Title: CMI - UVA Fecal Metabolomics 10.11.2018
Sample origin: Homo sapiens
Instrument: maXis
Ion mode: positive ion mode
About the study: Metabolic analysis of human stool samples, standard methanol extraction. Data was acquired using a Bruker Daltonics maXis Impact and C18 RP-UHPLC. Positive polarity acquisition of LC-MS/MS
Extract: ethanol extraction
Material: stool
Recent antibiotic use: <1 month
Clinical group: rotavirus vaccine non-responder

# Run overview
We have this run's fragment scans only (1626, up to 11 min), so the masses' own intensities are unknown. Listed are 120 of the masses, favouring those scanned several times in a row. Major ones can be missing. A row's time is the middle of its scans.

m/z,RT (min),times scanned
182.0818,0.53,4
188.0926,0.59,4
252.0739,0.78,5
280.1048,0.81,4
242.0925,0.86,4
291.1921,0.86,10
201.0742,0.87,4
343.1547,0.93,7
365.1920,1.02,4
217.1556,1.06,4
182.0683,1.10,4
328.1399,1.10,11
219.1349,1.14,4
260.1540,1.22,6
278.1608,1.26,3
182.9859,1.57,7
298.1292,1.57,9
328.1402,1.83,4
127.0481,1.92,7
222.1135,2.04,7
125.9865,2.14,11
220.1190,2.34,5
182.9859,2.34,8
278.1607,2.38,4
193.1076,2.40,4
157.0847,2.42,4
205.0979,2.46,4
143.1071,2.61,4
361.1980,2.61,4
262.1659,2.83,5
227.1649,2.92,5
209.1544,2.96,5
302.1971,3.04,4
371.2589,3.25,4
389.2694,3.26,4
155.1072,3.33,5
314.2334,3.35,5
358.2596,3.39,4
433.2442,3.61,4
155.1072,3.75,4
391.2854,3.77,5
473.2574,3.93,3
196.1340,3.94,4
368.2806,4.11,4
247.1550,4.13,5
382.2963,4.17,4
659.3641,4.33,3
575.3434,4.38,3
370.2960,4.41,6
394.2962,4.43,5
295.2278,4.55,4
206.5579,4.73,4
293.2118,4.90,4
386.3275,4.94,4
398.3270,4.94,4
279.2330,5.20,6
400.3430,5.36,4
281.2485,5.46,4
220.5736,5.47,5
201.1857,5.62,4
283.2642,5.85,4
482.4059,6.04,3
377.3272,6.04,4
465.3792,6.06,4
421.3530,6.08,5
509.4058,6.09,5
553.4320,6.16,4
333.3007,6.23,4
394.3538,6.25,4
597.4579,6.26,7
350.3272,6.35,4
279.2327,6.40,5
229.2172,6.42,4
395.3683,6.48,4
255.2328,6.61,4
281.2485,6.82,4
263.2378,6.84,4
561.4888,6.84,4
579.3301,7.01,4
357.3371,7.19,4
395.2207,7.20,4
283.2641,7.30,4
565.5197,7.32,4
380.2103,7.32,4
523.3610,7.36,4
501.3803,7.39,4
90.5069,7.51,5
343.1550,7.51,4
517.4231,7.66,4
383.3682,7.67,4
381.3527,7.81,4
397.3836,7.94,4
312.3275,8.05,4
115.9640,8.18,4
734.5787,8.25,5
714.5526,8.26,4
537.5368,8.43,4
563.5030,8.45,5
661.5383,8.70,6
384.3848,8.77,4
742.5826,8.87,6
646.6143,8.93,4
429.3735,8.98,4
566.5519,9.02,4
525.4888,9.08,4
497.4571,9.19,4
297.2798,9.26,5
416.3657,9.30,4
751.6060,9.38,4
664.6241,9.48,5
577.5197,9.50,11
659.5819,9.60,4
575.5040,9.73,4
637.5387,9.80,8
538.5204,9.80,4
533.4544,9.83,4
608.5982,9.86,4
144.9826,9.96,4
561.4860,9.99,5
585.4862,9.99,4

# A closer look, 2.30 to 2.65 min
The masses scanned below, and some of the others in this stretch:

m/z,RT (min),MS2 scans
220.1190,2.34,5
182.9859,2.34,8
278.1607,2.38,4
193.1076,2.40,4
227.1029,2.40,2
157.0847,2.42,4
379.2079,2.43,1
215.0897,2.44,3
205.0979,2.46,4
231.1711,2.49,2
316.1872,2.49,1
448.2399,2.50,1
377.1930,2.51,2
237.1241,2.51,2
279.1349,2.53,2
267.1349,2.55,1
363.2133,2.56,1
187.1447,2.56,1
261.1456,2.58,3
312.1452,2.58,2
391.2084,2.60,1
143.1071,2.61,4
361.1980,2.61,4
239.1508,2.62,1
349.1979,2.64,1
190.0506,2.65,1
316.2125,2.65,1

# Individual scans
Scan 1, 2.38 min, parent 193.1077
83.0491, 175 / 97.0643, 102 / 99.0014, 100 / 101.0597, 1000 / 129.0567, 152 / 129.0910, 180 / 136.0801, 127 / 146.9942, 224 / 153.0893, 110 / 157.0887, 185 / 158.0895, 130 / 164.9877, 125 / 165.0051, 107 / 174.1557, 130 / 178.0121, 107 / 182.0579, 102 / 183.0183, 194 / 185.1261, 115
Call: Composition C8H17O5+; not identified further.

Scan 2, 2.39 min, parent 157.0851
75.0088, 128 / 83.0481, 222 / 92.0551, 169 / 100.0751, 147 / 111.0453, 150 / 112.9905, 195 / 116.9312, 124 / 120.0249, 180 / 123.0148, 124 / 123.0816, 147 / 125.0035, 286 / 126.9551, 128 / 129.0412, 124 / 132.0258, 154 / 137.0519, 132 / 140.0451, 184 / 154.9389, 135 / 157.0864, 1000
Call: Not annotated.

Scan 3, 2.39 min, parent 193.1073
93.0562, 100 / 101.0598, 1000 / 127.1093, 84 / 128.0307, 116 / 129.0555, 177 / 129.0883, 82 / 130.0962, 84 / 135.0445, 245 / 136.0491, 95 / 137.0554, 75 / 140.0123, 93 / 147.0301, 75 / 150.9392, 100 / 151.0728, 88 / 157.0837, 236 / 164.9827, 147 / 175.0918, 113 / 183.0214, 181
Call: Composition C8H17O5+; not identified further.
Annotated peaks:
101.0598: C5H9O2+ loss of C3H8O3
129.0555: C6H9O3+

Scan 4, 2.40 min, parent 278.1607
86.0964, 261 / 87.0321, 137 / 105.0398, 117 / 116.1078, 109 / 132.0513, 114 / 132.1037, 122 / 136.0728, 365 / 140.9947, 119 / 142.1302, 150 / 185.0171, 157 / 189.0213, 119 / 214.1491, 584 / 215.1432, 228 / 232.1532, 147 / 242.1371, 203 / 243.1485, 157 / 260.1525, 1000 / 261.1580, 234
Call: Composition C12H24NO6+; not identified further. This scan alone may not settle the call.

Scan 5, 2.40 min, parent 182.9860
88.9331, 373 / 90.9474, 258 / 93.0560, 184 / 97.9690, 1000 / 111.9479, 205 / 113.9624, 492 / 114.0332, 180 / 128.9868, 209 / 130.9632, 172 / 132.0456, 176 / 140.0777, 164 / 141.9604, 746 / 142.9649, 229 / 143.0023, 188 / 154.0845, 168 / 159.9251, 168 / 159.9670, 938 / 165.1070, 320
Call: Likely inorganic or metal-containing ion.

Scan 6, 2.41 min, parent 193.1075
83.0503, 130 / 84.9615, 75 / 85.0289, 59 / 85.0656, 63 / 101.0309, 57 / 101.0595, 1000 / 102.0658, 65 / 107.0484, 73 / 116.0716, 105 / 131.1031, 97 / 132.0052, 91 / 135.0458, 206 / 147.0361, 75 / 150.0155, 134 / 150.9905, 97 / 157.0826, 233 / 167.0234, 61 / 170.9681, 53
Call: Ion C8H17O5+, likely [M+H]+ of C8H16O5; structure open.
Annotated peaks:
85.0289: C4H5O2+
85.0656: C5H9O+
101.0595: C5H9O2+ loss of C3H8O3
107.0484: C7H7O+
Ranked candidates for C8H16O5 [M+H]+:
0.07 5-(2,3-dihydroxypropoxy)pentanoic acid, O=C(O)CCCCOCC(O)CO
0.04 methyl (5S,6R)-5,6,7-trihydroxyheptanoate, COC(=O)CCCC(O)C(O)CO
0.89 something else

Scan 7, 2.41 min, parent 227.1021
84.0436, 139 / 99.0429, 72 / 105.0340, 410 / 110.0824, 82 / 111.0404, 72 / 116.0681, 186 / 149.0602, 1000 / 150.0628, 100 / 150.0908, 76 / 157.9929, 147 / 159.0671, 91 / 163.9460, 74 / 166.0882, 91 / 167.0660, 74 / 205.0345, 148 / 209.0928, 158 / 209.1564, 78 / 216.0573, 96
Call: Composition C10H15N2O4+; not identified further. This scan alone may not settle the call.
Annotated peaks:
84.0436: C4H6NO+
105.0340: C7H5O+
149.0602: C9H9O2+ loss of CH6N2O2
150.0908: C9H12NO+ loss of CH3NO3
209.0928: C10H13N2O3+ loss of H2O

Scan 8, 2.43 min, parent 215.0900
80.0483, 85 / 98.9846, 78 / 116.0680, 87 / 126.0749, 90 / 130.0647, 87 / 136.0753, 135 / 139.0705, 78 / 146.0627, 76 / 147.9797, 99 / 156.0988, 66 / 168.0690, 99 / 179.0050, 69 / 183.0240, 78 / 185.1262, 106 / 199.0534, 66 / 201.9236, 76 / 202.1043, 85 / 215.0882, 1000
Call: Comes out with scan 6, and the two masses fit one molecule, C8H16O5, as [M+H]+ there and [M+Na]+ here. The ion is then C8H16NaO5+.

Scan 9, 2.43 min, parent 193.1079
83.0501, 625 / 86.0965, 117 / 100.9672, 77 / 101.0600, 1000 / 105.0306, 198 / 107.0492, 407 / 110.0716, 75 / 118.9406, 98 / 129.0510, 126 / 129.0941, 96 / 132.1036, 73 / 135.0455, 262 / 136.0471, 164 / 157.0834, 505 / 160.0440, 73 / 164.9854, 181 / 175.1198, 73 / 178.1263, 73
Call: Low-mass fragments fit 110.0716 C5H8N3+, 101.0600 C5H9O2+, 86.0965 C5H12N+.

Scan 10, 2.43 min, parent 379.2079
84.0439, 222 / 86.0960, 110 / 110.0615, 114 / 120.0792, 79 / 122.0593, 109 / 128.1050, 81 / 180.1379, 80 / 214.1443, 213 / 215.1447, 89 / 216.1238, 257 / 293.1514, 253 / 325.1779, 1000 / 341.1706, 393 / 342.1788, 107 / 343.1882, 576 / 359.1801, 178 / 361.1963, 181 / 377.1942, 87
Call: Formula only (level 4): C16H30N2O8, [M+H]+.
Annotated peaks:
84.0439: C4H6NO+
86.0960: C5H12N+
122.0593: C7H8NO+
180.1379: C11H18NO+
214.1443: C11H20NO3+
216.1238: C10H18NO4+
293.1514: C15H21N2O4+
325.1779: C16H25N2O5+ loss of 3 H2O
342.1788: C16H26N2O6+•
343.1882: C16H27N2O6+ loss of 2 H2O
361.1963: C16H29N2O7+ loss of H2O

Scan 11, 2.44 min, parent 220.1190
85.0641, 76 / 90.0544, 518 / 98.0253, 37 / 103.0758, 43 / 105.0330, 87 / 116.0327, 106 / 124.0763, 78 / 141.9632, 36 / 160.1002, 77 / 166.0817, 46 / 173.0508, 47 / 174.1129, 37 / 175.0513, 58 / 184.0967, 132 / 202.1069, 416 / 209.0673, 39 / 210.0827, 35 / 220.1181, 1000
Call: [M+H]+ of C9H17NO5, probably pantothenic acid, CC(C)(CO)C(O)C(=O)NCCC(=O)O. Likely class: Organooxygen compounds. This scan alone may not settle the call.
Annotated peaks:
85.0641: C5H9O+
90.0544: C3H8NO2+
103.0758: C5H11O2+ from *C(O)C(C)(C)CO
105.0330: C7H5O+
124.0763: C7H10NO+
174.1129: C8H16NO3+ loss of CH2O2
184.0967: C9H14NO3+ loss of 2 H2O
202.1069: C9H16NO4+ loss of H2O
220.1181: C9H18NO5+ precursor
Ranked candidates for C9H17NO5 [M+H]+:
0.87 pantothenic acid, CC(C)(CO)C(O)C(=O)NCCC(=O)O
0.13 something else

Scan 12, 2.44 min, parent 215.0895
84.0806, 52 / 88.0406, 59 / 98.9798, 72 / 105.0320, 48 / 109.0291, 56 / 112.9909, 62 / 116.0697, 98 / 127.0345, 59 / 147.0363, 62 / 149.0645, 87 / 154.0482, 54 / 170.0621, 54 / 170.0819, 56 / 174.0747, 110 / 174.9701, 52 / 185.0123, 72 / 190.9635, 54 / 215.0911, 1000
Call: Appears at about the same time as scan 6, and together they fit one molecule, C8H16O5, as [M+H]+ there and [M+Na]+ here. Going by this scan only: Low-mass fragments fit 170.0819 C8H12NO3+, 84.0806 C5H10N+. Possible markers: 84.0806 (lysine or pipecolate immonium).

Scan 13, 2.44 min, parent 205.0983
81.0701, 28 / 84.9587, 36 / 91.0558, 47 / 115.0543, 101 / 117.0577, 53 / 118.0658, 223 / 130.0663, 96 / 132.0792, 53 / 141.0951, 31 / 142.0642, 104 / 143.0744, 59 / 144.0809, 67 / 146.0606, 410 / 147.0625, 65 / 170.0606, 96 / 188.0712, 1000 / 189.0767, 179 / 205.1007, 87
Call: [M+H]+ of C11H12N2O2, probably Tryptophan, NC(Cc1c[nH]c2ccccc12)C(=O)O. Likely class: Indoles and derivatives.
Annotated peaks:
115.0543: C9H7+ loss of C2H6N2O2
118.0658: C8H8N+ from *c1c[nH]c2ccccc12
130.0663: C9H8N+ indolylmethyl (quinolinium)
144.0809: C10H10N+ loss of CH3NO2
146.0606: C9H8NO+ loss of C2H5NO
170.0606: C11H8NO+ loss of H2O + NH3
188.0712: C11H10NO2+ loss of NH3
Ranked candidates for C11H12N2O2 [M+H]+:
0.80 Tryptophan, NC(Cc1c[nH]c2ccccc12)C(=O)O
0.20 something else

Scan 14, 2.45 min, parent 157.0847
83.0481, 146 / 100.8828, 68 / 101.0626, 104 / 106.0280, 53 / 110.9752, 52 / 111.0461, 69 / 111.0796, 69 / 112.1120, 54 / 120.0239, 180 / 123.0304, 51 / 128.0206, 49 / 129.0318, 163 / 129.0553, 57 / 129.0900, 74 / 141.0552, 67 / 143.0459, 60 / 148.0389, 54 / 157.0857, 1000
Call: Losses from the precursor: CO to 129.0900, CH2O2 to 111.0796. Low-mass fragments fit 141.0552 C7H9O3+, 129.0553 C6H9O3+.

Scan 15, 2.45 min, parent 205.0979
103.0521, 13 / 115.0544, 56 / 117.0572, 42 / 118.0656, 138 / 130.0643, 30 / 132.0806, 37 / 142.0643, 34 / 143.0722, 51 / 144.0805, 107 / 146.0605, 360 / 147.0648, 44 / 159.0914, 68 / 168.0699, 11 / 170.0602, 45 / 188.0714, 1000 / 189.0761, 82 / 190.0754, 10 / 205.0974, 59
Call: Level 2: Tryptophan | C11H12N2O2 | [M+H]+ | NC(Cc1c[nH]c2ccccc12)C(=O)O Could also be O=C(O)CNCc1c[nH]c2ccccc12. Compound class: Indoles and derivatives.
Annotated peaks:
115.0544: C9H7+ loss of C2H6N2O2
118.0656: C8H8N+ loss of C3H5NO2
132.0806: C9H10N+ loss of C2H3NO2
144.0805: C10H10N+ loss of CH3NO2
146.0605: C9H8NO+ loss of C2H5NO
159.0914: C10H11N2+ loss of CH2O2
170.0602: C11H8NO+ loss of H2O + NH3
188.0714: C11H10NO2+ loss of NH3
205.0974: C11H13N2O2+ precursor

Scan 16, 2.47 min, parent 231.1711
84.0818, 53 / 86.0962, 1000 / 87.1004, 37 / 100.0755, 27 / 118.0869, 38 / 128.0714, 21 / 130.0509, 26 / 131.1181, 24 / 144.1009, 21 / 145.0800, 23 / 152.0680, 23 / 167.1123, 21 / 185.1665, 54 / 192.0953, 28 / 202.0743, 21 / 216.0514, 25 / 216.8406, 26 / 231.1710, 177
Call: Ion C11H23N2O3+, likely [M+H]+ of C11H22N2O3; structure open. Likely class: Carboxylic acids and derivatives. This scan alone may not settle the call.
Annotated peaks:
84.0818: C5H10N+
86.0962: C5H12N+
231.1710: C11H23N2O3+ precursor

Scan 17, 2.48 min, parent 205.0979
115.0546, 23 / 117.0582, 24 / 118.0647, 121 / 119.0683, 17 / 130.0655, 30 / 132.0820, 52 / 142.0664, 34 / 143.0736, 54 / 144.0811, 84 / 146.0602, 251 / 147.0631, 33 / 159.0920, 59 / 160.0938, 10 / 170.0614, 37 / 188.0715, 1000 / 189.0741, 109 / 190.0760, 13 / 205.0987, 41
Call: Neutral formula C11H12N2O2 ([M+H]+); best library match Tryptophan, SMILES NC(Cc1c[nH]c2ccccc12)C(=O)O. The isomer O=C(O)CNCc1c[nH]c2ccccc12 fits about as well. Compound class: Indoles and derivatives.
Annotated peaks:
115.0546: C9H7+ loss of C2H6N2O2
118.0647: C8H8N+ loss of C3H5NO2
130.0655: C9H8N+ loss of C2H5NO2
132.0820: C9H10N+ loss of C2H3NO2
142.0664: C10H8N+ loss of CH5NO2
144.0811: C10H10N+ loss of CH3NO2
146.0602: C9H8NO+ loss of C2H5NO
159.0920: C10H11N2+ loss of CH2O2
188.0715: C11H10NO2+ loss of NH3
205.0987: C11H13N2O2+ precursor

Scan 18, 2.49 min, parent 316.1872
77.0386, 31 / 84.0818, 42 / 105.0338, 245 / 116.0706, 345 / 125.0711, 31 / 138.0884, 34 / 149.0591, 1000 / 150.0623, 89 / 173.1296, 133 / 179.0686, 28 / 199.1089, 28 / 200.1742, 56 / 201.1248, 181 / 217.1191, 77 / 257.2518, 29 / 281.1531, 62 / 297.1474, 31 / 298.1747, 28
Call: Ion formula probably C14H26N3O5+. This scan alone may not settle the call.
Annotated peaks:
84.0818: C5H10N+
105.0338: C7H5O+
116.0706: C5H10NO2+
149.0591: C9H9O2+
173.1296: C8H17N2O2+
217.1191: C9H17N2O4+ loss of C5H9NO

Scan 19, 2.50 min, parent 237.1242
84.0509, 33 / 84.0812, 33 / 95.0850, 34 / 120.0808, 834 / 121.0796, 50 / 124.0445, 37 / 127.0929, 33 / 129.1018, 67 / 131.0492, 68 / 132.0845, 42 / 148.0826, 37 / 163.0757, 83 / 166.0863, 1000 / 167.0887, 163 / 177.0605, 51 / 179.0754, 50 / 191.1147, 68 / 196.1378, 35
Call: Ion C12H17N2O3+, likely [M+H]+ of C12H16N2O3; structure open. Likely class: Carboxylic acids and derivatives.
Annotated peaks:
120.0808: C8H10N+
129.1018: C6H13N2O+
131.0492: C9H7O+
163.0757: C10H11O2+ loss of C2H6N2O
166.0863: C9H12NO2+ loss of C3H5NO
Ranked candidates for C12H16N2O3 [M+H]+:
0.29 Ala-phe, CC(N)C(=O)NC(Cc1ccccc1)C(=O)O
0.71 something else

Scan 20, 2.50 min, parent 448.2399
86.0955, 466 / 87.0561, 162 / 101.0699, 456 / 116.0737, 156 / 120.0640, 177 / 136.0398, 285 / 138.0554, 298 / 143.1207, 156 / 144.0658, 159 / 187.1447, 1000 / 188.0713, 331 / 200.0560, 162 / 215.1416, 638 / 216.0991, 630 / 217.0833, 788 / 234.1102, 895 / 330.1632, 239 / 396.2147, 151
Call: Ion C18H34N5O8+, likely [M+H]+ of C18H33N5O8; structure open. Likely class: Polypeptides.
Annotated peaks:
87.0561: C3H7N2O+
136.0398: C7H6NO2+
138.0554: C7H8NO2+
144.0658: C6H10NO3+
187.1447: C9H19N2O2+
188.0713: C11H10NO2+
200.0560: C8H10NO5+
215.1416: C13H17N3+•
216.0991: C8H14N3O4+
217.0833: C8H13N2O5+
330.1632: C9H24N5O8+
Ranked candidates for C18H33N5O8 [M+H]+:
0.07 CCC(C)C(NC(=O)C(N)C(C)O)C(=O)NC(CC(N)=O)C(=O)NC(C(=O)O)C(C)O (in silico)
0.04 CC(C)CC(NC(=O)C(N)C(C)O)C(=O)NC(CC(N)=O)C(=O)NC(C(=O)O)C(C)O (in silico)
0.89 something else

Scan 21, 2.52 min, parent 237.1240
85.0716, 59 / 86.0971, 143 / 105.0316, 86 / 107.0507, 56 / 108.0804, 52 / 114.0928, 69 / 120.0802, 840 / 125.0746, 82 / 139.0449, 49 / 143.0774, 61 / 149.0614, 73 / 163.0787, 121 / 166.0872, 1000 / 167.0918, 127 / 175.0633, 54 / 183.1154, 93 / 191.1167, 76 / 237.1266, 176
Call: Ion C12H17N2O3+, likely [M+H]+ of C12H16N2O3; structure open. Likely class: Carboxylic acids and derivatives.
Annotated peaks:
86.0971: C5H12N+
108.0804: C7H10N+
120.0802: C8H10N+
166.0872: C9H12NO2+ loss of C3H5NO
237.1266: C12H17N2O3+ precursor
Ranked candidates for C12H16N2O3 [M+H]+:
0.35 Ala-phe, CC(N)C(=O)NC(Cc1ccccc1)C(=O)O
0.25 beta-Ala-Phe, NCCC(=O)NC(Cc1ccccc1)C(=O)O
0.40 something else

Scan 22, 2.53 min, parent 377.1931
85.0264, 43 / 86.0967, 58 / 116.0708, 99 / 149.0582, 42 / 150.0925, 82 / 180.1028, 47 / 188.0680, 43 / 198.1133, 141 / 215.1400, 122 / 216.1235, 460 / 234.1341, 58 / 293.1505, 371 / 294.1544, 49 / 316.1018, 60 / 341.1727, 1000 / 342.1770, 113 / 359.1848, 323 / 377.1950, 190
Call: Ion C16H29N2O8+, likely [M+H]+ of C16H28N2O8; structure open. Likely class: Carboxylic acids and derivatives.
Annotated peaks:
86.0967: C5H12N+
116.0708: C5H10NO2+
150.0925: C9H12NO+
180.1028: C10H14NO2+
198.1133: C10H16NO3+
215.1400: C10H19N2O3+
216.1235: C10H18NO4+
234.1341: C10H20NO5+
293.1505: C15H21N2O4+
341.1727: C16H25N2O6+ loss of 2 H2O
377.1950: C16H29N2O8+ precursor
Ranked candidates for C16H28N2O8 [M+H]+:
0.14 CC(C)C(NCC(=O)C(O)C(O)C(O)CO)C(=O)N1CCCC1C(=O)O (in silico)
0.86 something else

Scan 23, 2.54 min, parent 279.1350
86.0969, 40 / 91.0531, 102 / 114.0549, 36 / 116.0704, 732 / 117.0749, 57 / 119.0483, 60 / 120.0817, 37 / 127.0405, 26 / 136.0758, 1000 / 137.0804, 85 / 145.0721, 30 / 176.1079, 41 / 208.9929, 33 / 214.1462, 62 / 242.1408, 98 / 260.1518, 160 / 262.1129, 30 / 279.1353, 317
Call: Tentative: tyrosyl-proline (C14H18N2O4, [M+H]+), NC(Cc1ccc(O)cc1)C(=O)N1CCCC1C(=O)O, or a close isomer. Class: Organic acids and derivatives > Carboxylic acids and derivatives.
Annotated peaks:
86.0969: C5H12N+
114.0549: C5H8NO2+
116.0704: C5H10NO2+
120.0817: C8H10N+
136.0758: C8H10NO+
279.1353: C14H19N2O4+ precursor

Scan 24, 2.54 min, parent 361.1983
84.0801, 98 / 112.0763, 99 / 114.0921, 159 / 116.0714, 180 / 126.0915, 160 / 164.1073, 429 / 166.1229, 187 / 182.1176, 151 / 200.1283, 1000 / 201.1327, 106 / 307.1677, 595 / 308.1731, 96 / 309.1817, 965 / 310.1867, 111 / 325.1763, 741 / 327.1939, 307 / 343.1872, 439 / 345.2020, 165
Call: Ion formula probably C16H29N2O7+.
Annotated peaks:
84.0801: C5H10N+
112.0763: C6H10NO+
114.0921: C6H12NO+
116.0714: C5H10NO2+
126.0915: C7H12NO+
164.1073: C10H14NO+
166.1229: C10H16NO+
182.1176: C10H16NO2+
200.1283: C10H18NO3+
325.1763: C16H25N2O5+ loss of 2 H2O
343.1872: C16H27N2O6+ loss of H2O

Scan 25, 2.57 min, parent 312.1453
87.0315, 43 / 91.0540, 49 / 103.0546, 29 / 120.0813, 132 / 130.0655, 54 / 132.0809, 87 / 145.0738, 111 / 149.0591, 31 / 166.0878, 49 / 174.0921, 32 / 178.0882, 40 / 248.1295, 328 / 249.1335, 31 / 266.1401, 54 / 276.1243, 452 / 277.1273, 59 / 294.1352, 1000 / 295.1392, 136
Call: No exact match. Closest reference: a known compound, O=CC(NC(Cc1ccccc1)C(=O)O)C(O)C(O)C(O)CO ([M+H]+ 328.1391), shifted by -15.9949 (-O). So [M+H]+ of C15H21NO6. The formula is firmer than the structure.
Annotated peaks:
91.0540: C7H7+
103.0546: C8H7+
120.0813: C8H10N+
130.0655: C9H8N+
132.0809: C9H10N+
149.0591: C9H9O2+
174.0921: C11H12NO+
248.1295: C14H18NO3+ loss of CH2O2 + H2O
266.1401: C14H20NO4+ loss of CH2O2
276.1243: C15H18NO4+ loss of 2 H2O
294.1352: C15H20NO5+ loss of H2O

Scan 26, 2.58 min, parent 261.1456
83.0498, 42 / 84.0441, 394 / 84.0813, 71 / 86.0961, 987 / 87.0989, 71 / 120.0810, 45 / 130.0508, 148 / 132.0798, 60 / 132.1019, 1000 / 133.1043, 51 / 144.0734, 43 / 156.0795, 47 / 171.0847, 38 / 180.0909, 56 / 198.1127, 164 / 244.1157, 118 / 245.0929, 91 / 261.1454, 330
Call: C11H20N2O5, [M+H]+: gamma-Glutamylleucine or an isomer (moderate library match). CC(C)CC(NC(=O)CCC(N)C(=O)O)C(=O)O. Belongs to Organic acids and derivatives / Carboxylic acids and derivatives.
Annotated peaks:
84.0441: C4H6NO+
86.0961: C5H12N+
130.0508: C5H8NO3+
132.1019: C6H14NO2+
198.1127: C10H16NO3+ loss of CH5NO2
261.1454: C11H21N2O5+ precursor

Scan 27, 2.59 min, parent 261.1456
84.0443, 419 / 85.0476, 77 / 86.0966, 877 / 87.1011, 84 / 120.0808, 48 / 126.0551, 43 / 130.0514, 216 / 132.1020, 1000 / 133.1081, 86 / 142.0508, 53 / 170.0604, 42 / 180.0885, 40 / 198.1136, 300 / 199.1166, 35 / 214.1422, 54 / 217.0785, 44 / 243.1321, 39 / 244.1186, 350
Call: C11H20N2O5, [M+H]+: gamma-Glutamylleucine or an isomer (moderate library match). CC(C)CC(NC(=O)CCC(N)C(=O)O)C(=O)O. (Organic acids and derivatives > Carboxylic acids and derivatives).
Annotated peaks:
84.0443: C4H6NO+
86.0966: C5H12N+
132.1020: C6H14NO2+
142.0508: C6H8NO3+
198.1136: C10H16NO3+ loss of CH5NO2
244.1186: C11H18NO5+ loss of NH3

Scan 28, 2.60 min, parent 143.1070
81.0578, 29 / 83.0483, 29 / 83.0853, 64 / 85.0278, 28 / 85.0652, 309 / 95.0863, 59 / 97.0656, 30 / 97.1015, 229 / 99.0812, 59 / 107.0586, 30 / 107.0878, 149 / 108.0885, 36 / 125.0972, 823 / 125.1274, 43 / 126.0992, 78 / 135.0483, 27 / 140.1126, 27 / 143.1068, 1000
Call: Ion C8H15O2+, likely [M+H]+ of C8H14O2; structure open. This scan alone may not settle the call.
Annotated peaks:
83.0853: C6H11+ loss of C2H4O2
85.0652: C5H9O+ loss of C3H6O
95.0863: C7H11+ loss of CH4O2
97.1015: C7H13+ loss of CH2O2
99.0812: C6H11O+ loss of C2H4O
125.0972: C8H13O+ loss of H2O
143.1068: C8H15O2+ precursor

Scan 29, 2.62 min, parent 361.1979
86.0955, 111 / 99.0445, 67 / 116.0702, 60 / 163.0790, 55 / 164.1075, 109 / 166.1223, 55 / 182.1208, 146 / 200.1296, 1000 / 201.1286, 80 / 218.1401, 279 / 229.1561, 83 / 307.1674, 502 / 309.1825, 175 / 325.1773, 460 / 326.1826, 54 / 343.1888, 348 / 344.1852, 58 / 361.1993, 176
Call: Ion formula probably C16H29N2O7+. This scan alone may not settle the call.

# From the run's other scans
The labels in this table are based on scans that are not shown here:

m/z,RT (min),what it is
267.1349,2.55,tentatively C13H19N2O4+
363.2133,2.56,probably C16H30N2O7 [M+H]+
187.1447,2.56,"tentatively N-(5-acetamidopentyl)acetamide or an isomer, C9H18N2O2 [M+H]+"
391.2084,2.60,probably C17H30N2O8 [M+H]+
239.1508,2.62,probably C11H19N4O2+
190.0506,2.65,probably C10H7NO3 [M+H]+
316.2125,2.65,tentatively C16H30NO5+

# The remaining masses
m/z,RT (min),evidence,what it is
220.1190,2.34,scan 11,"likely pantothenic acid, C9H17NO5 [M+H]+"
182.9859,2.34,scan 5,probably an inorganic or metal-containing ion
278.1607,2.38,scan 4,probably C12H24NO6+
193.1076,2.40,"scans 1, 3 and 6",probably C8H16O5 [M+H]+
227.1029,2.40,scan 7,probably C10H15N2O4+
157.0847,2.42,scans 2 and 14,unknown
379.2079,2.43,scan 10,probably C16H30N2O8 [M+H]+
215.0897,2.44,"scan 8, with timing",probably [M+Na]+ of the molecule that gives 193.1076 (C8H16O5)
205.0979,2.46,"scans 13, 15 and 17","likely Tryptophan, C11H12N2O2 [M+H]+"
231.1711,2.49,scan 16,probably C11H22N2O3 [M+H]+
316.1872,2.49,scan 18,tentatively C14H26N3O5+
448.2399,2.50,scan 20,probably C18H33N5O8 [M+H]+
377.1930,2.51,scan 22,probably C16H28N2O8 [M+H]+
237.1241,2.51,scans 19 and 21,probably C12H16N2O3 [M+H]+
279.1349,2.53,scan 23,"tentatively tyrosyl-proline or an isomer, C14H18N2O4 [M+H]+"
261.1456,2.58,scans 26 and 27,"tentatively gamma-Glutamylleucine or an isomer, C11H20N2O5 [M+H]+"
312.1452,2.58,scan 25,probably C15H21NO6 [M+H]+
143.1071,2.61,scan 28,probably C8H14O2 [M+H]+
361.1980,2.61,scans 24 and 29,tentatively C16H29N2O7+
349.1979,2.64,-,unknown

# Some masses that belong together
- At 2.40 min, 2 masses probably come from one molecule, C8H16O5: 193.1076 [M+H]+ and 215.0897 [M+Na]+.